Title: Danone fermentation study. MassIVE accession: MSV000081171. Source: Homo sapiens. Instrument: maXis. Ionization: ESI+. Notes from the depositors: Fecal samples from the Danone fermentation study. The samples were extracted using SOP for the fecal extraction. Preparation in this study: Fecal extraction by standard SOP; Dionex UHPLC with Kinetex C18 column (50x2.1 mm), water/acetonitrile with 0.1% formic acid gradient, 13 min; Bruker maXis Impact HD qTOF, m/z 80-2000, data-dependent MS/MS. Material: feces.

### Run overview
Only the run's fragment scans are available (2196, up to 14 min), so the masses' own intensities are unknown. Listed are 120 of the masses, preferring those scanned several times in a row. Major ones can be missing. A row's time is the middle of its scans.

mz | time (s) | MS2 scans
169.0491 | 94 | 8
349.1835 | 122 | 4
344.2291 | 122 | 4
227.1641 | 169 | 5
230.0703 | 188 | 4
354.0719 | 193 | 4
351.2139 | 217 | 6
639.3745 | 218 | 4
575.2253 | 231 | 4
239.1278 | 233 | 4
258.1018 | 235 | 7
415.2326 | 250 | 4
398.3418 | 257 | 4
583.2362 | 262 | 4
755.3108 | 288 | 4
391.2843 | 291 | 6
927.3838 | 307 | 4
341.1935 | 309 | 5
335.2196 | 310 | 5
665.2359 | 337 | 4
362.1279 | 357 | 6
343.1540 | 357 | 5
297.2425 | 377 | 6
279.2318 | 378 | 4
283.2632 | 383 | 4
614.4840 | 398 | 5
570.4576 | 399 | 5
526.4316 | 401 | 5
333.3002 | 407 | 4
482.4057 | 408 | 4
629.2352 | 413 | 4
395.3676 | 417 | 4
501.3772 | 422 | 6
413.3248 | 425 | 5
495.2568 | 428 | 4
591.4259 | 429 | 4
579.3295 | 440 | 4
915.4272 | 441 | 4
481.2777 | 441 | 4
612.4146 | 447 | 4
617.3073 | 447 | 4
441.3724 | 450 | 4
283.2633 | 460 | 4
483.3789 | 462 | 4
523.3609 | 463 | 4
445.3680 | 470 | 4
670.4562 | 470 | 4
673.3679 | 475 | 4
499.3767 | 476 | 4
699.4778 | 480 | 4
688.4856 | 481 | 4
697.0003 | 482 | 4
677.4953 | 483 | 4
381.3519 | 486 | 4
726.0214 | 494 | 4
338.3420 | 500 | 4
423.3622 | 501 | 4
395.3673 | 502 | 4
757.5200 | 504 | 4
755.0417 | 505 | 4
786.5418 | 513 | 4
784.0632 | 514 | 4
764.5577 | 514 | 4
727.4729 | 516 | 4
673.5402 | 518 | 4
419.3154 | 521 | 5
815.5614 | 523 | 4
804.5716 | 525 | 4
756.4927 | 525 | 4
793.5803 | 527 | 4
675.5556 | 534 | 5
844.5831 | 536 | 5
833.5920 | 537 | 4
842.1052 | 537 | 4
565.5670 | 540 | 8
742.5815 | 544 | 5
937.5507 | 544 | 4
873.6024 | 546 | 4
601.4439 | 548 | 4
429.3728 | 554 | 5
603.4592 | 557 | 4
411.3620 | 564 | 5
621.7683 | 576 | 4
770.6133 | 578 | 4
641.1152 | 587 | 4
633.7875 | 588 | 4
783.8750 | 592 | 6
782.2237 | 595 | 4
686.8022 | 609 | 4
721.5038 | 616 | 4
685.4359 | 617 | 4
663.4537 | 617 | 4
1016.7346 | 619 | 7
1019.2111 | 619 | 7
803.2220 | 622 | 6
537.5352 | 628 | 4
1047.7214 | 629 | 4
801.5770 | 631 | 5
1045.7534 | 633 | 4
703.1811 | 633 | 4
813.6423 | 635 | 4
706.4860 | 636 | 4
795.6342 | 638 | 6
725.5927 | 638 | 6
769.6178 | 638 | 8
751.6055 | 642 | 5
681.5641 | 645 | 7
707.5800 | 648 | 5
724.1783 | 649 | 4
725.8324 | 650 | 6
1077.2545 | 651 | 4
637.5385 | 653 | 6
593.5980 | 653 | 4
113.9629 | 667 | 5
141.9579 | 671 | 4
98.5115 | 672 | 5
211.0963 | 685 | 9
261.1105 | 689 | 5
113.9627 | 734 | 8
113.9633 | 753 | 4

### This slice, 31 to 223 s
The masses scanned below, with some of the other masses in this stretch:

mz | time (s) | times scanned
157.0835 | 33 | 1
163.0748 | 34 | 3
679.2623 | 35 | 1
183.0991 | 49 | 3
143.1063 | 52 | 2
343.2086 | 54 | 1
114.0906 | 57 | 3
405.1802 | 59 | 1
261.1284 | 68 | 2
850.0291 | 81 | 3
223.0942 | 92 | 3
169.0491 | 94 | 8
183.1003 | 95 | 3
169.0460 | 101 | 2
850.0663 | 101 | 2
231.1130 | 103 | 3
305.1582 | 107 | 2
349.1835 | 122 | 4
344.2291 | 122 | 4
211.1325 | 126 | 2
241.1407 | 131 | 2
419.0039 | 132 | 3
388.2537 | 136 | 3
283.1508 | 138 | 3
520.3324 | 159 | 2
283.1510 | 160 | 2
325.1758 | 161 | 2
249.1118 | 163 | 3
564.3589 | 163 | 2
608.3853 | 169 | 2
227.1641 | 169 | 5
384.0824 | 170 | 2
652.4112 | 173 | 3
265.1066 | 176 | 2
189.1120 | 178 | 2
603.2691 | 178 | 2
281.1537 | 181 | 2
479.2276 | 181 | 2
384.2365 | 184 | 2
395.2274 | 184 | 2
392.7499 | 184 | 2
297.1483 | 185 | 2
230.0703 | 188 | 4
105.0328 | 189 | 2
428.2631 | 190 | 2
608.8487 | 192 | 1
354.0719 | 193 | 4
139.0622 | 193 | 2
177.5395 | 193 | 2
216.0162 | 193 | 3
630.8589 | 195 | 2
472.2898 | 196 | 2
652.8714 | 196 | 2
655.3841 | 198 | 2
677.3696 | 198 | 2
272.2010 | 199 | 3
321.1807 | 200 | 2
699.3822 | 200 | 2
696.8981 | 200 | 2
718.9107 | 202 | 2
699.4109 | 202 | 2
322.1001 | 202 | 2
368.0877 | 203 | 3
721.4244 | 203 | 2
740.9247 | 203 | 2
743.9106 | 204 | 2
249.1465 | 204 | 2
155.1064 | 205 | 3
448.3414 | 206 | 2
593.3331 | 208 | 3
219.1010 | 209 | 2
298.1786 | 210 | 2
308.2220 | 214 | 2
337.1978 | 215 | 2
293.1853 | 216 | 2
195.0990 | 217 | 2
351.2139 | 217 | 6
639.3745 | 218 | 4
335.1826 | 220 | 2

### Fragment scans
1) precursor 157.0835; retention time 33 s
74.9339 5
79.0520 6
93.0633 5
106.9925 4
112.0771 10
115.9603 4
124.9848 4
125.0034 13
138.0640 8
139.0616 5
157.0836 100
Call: Tentative composition C6H14NaO3+. This spectrum alone may not be enough to confirm it.

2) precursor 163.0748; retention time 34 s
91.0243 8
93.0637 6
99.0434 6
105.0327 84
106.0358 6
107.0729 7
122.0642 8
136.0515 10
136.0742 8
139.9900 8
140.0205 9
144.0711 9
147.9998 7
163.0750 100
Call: The ion is C10H11O2+. A better scan would help confirm this.
Candidates, with the chance of each:
0.34 Allyl benzoate, C=CCOC(=O)c1ccccc1 as [M+H]+
0.10 Benzoylacetone, CC(=O)CC(=O)c1ccccc1 as [M+H]+
0.05 3-hydroxypropyl benzoate, O=C(OCCCO)c1ccccc1 as [M+H-H2O]+
0.51 other
Peak formulas, by exact mass:
99.0434 = C5H7O2+ (loss of C5H4)
105.0327 = C7H5O+ (loss of C3H6O)
136.0515 = C8H8O2+•
163.0750 = C10H11O2+ (precursor)

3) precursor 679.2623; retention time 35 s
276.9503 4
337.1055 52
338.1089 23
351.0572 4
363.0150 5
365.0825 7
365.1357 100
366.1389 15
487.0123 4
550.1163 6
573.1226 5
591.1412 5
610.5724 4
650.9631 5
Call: Candidate ion formulas, none certain: C37H40N2NaO9+ 0.08. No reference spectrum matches.

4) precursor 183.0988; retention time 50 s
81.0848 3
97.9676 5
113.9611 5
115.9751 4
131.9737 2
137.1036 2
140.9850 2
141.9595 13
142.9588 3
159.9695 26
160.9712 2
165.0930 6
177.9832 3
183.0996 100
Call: Likely inorganic or metal-containing ion. A better scan would help confirm this.

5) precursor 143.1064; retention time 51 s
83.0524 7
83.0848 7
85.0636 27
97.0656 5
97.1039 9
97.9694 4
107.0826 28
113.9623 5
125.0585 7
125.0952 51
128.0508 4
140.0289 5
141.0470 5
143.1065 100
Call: The ion is C8H15O2+. A better scan would help confirm this.
Candidates for C8H14O2 [M+H]+, with the chance of each:
0.24 gamma-Octanolactone, CCCCC1CCC(=O)O1
0.14 CCCC1CCCC(=O)O1
0.62 other
Peak formulas, by exact mass:
83.0848 = C6H11+ (loss of C2H4O2)
85.0636 = C5H9O+ (loss of C3H6O)
125.0952 = C8H13O+ (loss of H2O)
143.1065 = C8H15O2+ (precursor)

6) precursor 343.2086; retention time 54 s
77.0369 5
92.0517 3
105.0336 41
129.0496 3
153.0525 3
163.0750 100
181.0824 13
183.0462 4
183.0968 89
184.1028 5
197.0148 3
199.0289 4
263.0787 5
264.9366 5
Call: The ion is C16H32NaO6+. A better scan would help confirm this.
Peak formulas, by exact mass:
105.0336 = C7H5O+
163.0750 = C10H11O2+
181.0824 = C8H14NaO3+ (loss of C8H18O3)

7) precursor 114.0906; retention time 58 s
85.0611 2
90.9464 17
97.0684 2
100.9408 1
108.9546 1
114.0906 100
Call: Likely inorganic or metal-containing ion. A better scan would help confirm this.

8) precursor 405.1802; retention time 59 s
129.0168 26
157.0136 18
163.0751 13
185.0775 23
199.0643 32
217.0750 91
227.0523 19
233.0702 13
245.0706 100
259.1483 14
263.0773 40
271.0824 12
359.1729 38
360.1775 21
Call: Tentative composition C24H25N2O4+. A better scan would help confirm this.
Peak formulas, by exact mass:
163.0751 = C10H11O2+
217.0750 = C15H9N2+ (loss of C9H16O4)
233.0702 = C15H9N2O+ (loss of C9H16O3)
245.0706 = C16H9N2O+ (loss of C8H16O3)
259.1483 = C20H19+ (loss of C4H6N2O4)
271.0824 = C15H13NO4+•

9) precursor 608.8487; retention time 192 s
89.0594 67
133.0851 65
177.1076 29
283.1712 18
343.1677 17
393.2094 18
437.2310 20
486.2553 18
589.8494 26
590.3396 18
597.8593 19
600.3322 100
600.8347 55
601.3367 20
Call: Fragments with one fitting formula: 133.0851 C6H13O3+, 89.0594 C4H9O2+. No formula scored well. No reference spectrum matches.

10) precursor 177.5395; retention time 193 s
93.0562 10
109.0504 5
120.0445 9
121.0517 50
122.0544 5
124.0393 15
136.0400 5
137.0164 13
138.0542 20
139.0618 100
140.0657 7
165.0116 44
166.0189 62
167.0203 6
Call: No formula scored well. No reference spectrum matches.

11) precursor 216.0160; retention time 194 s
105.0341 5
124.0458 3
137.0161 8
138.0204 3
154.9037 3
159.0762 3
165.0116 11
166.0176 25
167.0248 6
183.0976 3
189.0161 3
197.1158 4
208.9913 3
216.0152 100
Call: No formula scored well. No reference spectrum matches.

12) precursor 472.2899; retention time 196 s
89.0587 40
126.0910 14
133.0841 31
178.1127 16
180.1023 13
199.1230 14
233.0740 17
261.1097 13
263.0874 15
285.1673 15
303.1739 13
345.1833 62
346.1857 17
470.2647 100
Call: Tentative composition C24H42NO8+. A better scan would help confirm this. Much of the strong signal is not assigned to this ion.

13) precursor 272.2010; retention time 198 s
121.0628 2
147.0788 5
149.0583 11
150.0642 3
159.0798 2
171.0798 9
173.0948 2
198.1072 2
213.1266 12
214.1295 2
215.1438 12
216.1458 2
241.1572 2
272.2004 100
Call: The ion is C18H26NO+. A better scan would help confirm this.

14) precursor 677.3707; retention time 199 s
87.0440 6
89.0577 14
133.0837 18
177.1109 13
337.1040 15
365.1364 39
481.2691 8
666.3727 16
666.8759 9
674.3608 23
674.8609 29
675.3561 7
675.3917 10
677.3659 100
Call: Fragments with one fitting formula: 87.0440 C4H7O2+. No formula scored well. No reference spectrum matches.

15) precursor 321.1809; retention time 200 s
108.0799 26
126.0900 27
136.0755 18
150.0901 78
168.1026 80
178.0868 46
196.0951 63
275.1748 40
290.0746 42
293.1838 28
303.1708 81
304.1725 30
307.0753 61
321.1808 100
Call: Tentative composition C17H25N2O4+.

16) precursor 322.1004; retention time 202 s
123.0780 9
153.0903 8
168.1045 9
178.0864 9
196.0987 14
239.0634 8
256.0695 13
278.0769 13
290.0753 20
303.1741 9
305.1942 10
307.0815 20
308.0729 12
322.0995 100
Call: Tentative composition C15H14F2N3O3+. A better scan would help confirm this.

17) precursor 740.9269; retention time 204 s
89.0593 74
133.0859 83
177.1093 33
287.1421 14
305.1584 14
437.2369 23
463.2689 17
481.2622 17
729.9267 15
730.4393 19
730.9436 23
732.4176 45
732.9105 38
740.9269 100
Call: Fragments with one fitting formula: 133.0859 C6H13O3+, 89.0593 C4H9O2+. No formula scored well. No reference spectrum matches.

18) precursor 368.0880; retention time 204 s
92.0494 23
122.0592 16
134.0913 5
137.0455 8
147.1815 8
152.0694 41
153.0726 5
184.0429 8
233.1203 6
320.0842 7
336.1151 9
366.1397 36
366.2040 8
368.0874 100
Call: [M+H]+ of C16H15F2N3O3S; best candidate, uncertain: Pantoprazole sulfide, COc1ccnc(CSc2nc3ccc(OC(F)F)cc3[nH]2)c1OC. Likely class: Benzimidazoles.
Candidates for C16H15F2N3O3S [M+H]+, with the chance of each:
0.51 Pantoprazole sulfide, COc1ccnc(CSc2nc3ccc(OC(F)F)cc3[nH]2)c1OC
0.49 other
Peak formulas, by exact mass:
122.0592 = C7H8NO+
134.0913 = C4H12N3O2+
152.0694 = C8H10NO2+
233.1203 = C14H16FNO+•
336.1151 = C16H16F2N3O3+ (loss of S)
368.0874 = C16H16F2N3O3S+ (precursor)

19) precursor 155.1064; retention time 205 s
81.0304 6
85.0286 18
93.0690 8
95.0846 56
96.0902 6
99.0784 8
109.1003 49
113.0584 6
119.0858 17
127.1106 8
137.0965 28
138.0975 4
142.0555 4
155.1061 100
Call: C9H15O2+; most likely C9H14O2 as [M+H]+. No structure assigned.
Candidates for C9H14O2 [M+H]+, with the chance of each:
0.14 5-pent-1-enyloxolan-2-one, CCCC=CC1CCC(=O)O1
0.04 5-(3-methylbut-1-enyl)oxolan-2-one, CC(C)C=CC1CCC(=O)O1
0.82 other
Peak formulas, by exact mass:
85.0286 = C4H5O2+ (loss of C5H10)
93.0690 = C7H9+ (loss of C2H6O2)
95.0846 = C7H11+ (loss of C2H4O2)
109.1003 = C8H13+ (loss of CH2O2)
113.0584 = C6H9O2+ (loss of C3H6)
119.0858 = C9H11+ (loss of 2 H2O)
127.1106 = C8H15O+ (loss of CO)
137.0965 = C9H13O+ (loss of H2O)
155.1061 = C9H15O2+ (precursor)

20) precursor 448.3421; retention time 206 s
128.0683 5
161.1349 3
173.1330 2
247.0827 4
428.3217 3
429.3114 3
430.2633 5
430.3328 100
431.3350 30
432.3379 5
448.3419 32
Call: The ion is C27H46NO4+. A better scan would help confirm this.

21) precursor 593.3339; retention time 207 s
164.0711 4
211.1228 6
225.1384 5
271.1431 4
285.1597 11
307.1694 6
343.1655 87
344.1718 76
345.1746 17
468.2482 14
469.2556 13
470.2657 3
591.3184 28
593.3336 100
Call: C33H45N4O6+; most likely C33H44N4O6 as [M+H]+. No structure assigned.

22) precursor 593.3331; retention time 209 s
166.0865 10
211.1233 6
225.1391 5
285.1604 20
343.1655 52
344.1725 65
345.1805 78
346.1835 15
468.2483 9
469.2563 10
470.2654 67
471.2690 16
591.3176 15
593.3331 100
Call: C33H45N4O6+; most likely C33H44N4O6 as [M+H]+. No structure assigned. Likely class: Tetrapyrroles and derivatives.
Candidates for C33H44N4O6 [M+H]+, with the chance of each:
0.12 CCC1=C(C)C(=O)NC1CC1=NC(=Cc2[nH]c(CC3NC(=O)C(CC)C3C)c(C)c2CCC(=O)O)C(CCC(=O)O)=C1C (in silico)
0.04 CCC=C(C)C(Cc1[nH]c(C=C2N=C(CC3NC(=O)C(C)=C3CC)C(C)=C2CCC(=O)O)c(CCC(=O)O)c1C)NC=O
0.84 other
Peak formulas, by exact mass:
166.0865 = C9H12NO2+
211.1233 = C14H15N2+
344.1725 = C19H24N2O4+•
345.1805 = C19H25N2O4+
468.2483 = C26H34N3O5+ (loss of C7H11NO)
469.2563 = C28H37O6+ (loss of C5H8N4)
593.3331 = C33H45N4O6+ (precursor)

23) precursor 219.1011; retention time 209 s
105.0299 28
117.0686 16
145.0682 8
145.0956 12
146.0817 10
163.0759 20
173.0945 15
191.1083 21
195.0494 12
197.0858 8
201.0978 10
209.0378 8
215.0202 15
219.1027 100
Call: Neutral losses: CH2O2 to 173.0945. No formula scored well. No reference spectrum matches.

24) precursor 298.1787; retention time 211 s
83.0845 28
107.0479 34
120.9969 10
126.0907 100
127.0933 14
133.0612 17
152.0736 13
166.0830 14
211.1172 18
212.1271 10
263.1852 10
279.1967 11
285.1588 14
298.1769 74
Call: Tentative composition C17H25NNaO2+. A better scan would help confirm this.
Candidates for C17H25NO2 [M+Na]+, with the chance of each:
0.13 Menthyl anthranilate, CC1CCC(C(C)C)C(OC(=O)c2ccccc2N)C1
0.87 other
Peak formulas, by exact mass:
83.0845 = C6H11+
107.0479 = C7H7O+ (loss of C10H18NNaO)
126.0907 = C7H12NO+ (loss of C10H13NaO)
133.0612 = C7H10NaO+ (loss of C10H15NO)
166.0830 = C7H13NNaO2+ (loss of C10H12)
298.1769 = C17H25NNaO2+ (precursor)

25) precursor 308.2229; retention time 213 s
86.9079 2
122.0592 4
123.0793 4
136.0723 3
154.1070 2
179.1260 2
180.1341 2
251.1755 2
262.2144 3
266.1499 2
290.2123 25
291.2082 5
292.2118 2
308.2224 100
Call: The ion is C18H30NO3+. A better scan would help confirm this.

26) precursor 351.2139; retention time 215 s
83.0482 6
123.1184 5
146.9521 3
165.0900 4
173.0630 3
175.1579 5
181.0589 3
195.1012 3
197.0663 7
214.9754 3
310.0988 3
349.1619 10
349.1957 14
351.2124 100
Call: Tentative composition C18H32NaO5+. A better scan would help confirm this.

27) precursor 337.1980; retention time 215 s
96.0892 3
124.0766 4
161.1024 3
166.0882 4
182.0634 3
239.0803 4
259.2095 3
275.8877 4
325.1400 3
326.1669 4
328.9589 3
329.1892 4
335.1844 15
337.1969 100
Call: Tentative composition C15H25N6O3+. A better scan would help confirm this.

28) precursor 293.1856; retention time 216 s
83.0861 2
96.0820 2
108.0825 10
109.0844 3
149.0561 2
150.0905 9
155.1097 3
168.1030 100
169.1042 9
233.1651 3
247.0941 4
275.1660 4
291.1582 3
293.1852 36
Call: Tentative composition C16H25N2O3+. A better scan would help confirm this.

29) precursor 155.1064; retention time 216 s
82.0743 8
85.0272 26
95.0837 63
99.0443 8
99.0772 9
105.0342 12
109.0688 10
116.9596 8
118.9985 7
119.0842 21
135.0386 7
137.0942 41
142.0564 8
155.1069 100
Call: The ion is C9H15O2+. A better scan would help confirm this.

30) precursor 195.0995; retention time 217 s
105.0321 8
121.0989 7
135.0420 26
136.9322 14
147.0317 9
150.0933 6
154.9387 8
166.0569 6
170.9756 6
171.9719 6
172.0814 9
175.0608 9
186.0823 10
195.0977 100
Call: Tentative composition C9H16NaO3+. A better scan would help confirm this.

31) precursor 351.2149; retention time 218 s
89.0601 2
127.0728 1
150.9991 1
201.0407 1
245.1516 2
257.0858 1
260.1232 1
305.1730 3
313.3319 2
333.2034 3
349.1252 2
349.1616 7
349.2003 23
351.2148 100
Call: Tentative composition C18H32NaO5+. A better scan would help confirm this.

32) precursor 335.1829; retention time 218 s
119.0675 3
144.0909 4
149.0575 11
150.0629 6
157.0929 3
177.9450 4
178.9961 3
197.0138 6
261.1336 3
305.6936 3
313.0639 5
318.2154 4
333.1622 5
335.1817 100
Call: Tentative composition C17H28NaO5+. This ion alone may not settle the call.

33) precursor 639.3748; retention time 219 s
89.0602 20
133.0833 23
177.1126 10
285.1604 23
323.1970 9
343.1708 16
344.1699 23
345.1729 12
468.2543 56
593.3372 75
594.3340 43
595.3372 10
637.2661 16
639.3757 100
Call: The ion is C35H51N4O7+. A better scan would help confirm this.

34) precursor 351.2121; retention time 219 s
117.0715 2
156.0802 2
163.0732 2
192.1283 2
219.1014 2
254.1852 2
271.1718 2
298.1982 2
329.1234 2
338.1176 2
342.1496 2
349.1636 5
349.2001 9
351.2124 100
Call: No formula scored well. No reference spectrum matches.

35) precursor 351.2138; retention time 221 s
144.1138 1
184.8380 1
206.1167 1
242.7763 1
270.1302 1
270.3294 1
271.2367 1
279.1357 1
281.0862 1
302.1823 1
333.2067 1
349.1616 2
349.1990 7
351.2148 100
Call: Tentative composition C18H32NaO5+. A better scan would help confirm this.

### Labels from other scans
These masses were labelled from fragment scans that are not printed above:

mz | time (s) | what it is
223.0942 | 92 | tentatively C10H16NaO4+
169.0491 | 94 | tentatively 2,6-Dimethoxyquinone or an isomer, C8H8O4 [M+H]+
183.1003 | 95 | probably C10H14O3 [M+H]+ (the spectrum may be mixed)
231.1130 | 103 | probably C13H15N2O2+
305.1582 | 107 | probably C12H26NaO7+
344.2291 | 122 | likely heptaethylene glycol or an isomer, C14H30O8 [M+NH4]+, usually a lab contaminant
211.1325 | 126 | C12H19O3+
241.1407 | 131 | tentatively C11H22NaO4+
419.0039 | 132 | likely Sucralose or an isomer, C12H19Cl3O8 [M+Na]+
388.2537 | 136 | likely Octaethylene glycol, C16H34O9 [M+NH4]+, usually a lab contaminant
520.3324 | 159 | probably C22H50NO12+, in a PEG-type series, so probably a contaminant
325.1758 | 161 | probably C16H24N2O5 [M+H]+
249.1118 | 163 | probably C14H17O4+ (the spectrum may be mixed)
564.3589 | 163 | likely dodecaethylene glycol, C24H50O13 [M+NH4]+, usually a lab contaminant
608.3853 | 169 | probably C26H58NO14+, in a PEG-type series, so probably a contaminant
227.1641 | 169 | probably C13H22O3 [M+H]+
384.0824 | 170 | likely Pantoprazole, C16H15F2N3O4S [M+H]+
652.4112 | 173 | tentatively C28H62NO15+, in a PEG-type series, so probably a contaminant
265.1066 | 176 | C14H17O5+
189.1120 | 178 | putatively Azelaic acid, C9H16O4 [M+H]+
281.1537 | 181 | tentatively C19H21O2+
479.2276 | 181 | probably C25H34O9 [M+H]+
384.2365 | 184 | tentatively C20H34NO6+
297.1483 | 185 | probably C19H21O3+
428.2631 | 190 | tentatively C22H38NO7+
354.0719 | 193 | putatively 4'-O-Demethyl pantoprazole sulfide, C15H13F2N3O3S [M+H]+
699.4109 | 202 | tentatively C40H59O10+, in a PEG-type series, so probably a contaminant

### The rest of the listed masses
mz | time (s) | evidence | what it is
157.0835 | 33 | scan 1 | tentatively C6H14NaO3+
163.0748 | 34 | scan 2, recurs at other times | probably C10H11O2+ (perhaps background, or a peak's tail)
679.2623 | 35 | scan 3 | not assigned
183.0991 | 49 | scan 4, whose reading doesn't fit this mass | not assigned
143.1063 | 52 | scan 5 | probably C8H15O2+
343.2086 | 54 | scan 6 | probably C16H32NaO6+
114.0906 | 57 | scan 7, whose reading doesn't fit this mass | not assigned
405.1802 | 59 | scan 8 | tentatively C24H25N2O4+
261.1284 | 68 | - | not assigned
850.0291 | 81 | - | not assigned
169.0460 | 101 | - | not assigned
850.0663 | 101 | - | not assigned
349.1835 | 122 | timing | probably [M+Na]+ of the molecule that gives 344.2291 (likely heptaethylene glycol or an isomer), usually a lab contaminant
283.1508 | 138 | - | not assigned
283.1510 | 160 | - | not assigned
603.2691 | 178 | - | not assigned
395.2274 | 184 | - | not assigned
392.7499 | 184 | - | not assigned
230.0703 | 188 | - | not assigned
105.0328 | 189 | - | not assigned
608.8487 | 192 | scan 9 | not assigned
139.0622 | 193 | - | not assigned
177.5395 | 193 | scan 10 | not assigned
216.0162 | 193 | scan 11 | not assigned
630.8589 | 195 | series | probably a PEG-type polymer or detergent, one of a series 44.026 Da apart in neutral mass
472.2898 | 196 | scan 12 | tentatively C24H42NO8+ (the spectrum may be mixed)
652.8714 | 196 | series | probably a PEG-type polymer or detergent, one of a series 44.026 Da apart in neutral mass
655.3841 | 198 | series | probably a PEG-type polymer or detergent, one of a series 44.026 Da apart in neutral mass
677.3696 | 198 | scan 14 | not assigned
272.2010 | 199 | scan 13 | probably C18H26NO+
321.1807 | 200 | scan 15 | tentatively C17H25N2O4+
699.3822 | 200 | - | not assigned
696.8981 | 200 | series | probably a PEG-type polymer or detergent, one of a series 44.026 Da apart in neutral mass
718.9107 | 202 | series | probably a PEG-type polymer or detergent, one of a series 44.026 Da apart in neutral mass
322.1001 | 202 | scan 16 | tentatively C15H14F2N3O3+
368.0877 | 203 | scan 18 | tentatively Pantoprazole sulfide, C16H15F2N3O3S [M+H]+
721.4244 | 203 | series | probably a PEG-type polymer or detergent, one of a series 44.026 Da apart in neutral mass
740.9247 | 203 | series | probably a PEG-type polymer or detergent, one of a series 44.026 Da apart in neutral mass
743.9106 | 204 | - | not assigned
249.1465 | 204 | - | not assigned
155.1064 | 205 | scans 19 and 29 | probably C9H14O2 [M+H]+
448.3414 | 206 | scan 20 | probably C27H46NO4+
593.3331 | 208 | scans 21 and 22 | probably C33H44N4O6 [M+H]+
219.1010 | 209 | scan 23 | not assigned
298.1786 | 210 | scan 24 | tentatively C17H25NNaO2+
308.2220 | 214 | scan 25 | probably C18H30NO3+
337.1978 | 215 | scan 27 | tentatively C15H25N6O3+
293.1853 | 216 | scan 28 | tentatively C16H25N2O3+
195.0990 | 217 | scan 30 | tentatively C9H16NaO3+
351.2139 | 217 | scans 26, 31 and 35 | tentatively C18H32NaO5+
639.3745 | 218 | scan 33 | probably C35H51N4O7+
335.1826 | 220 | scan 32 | tentatively C17H28NaO5+

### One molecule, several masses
- At 122 s, 2 masses probably come from one molecule, likely heptaethylene glycol or an isomer (C14H30O8), usually a lab contaminant: 344.2291 [M+NH4]+ and 349.1835 [M+Na]+.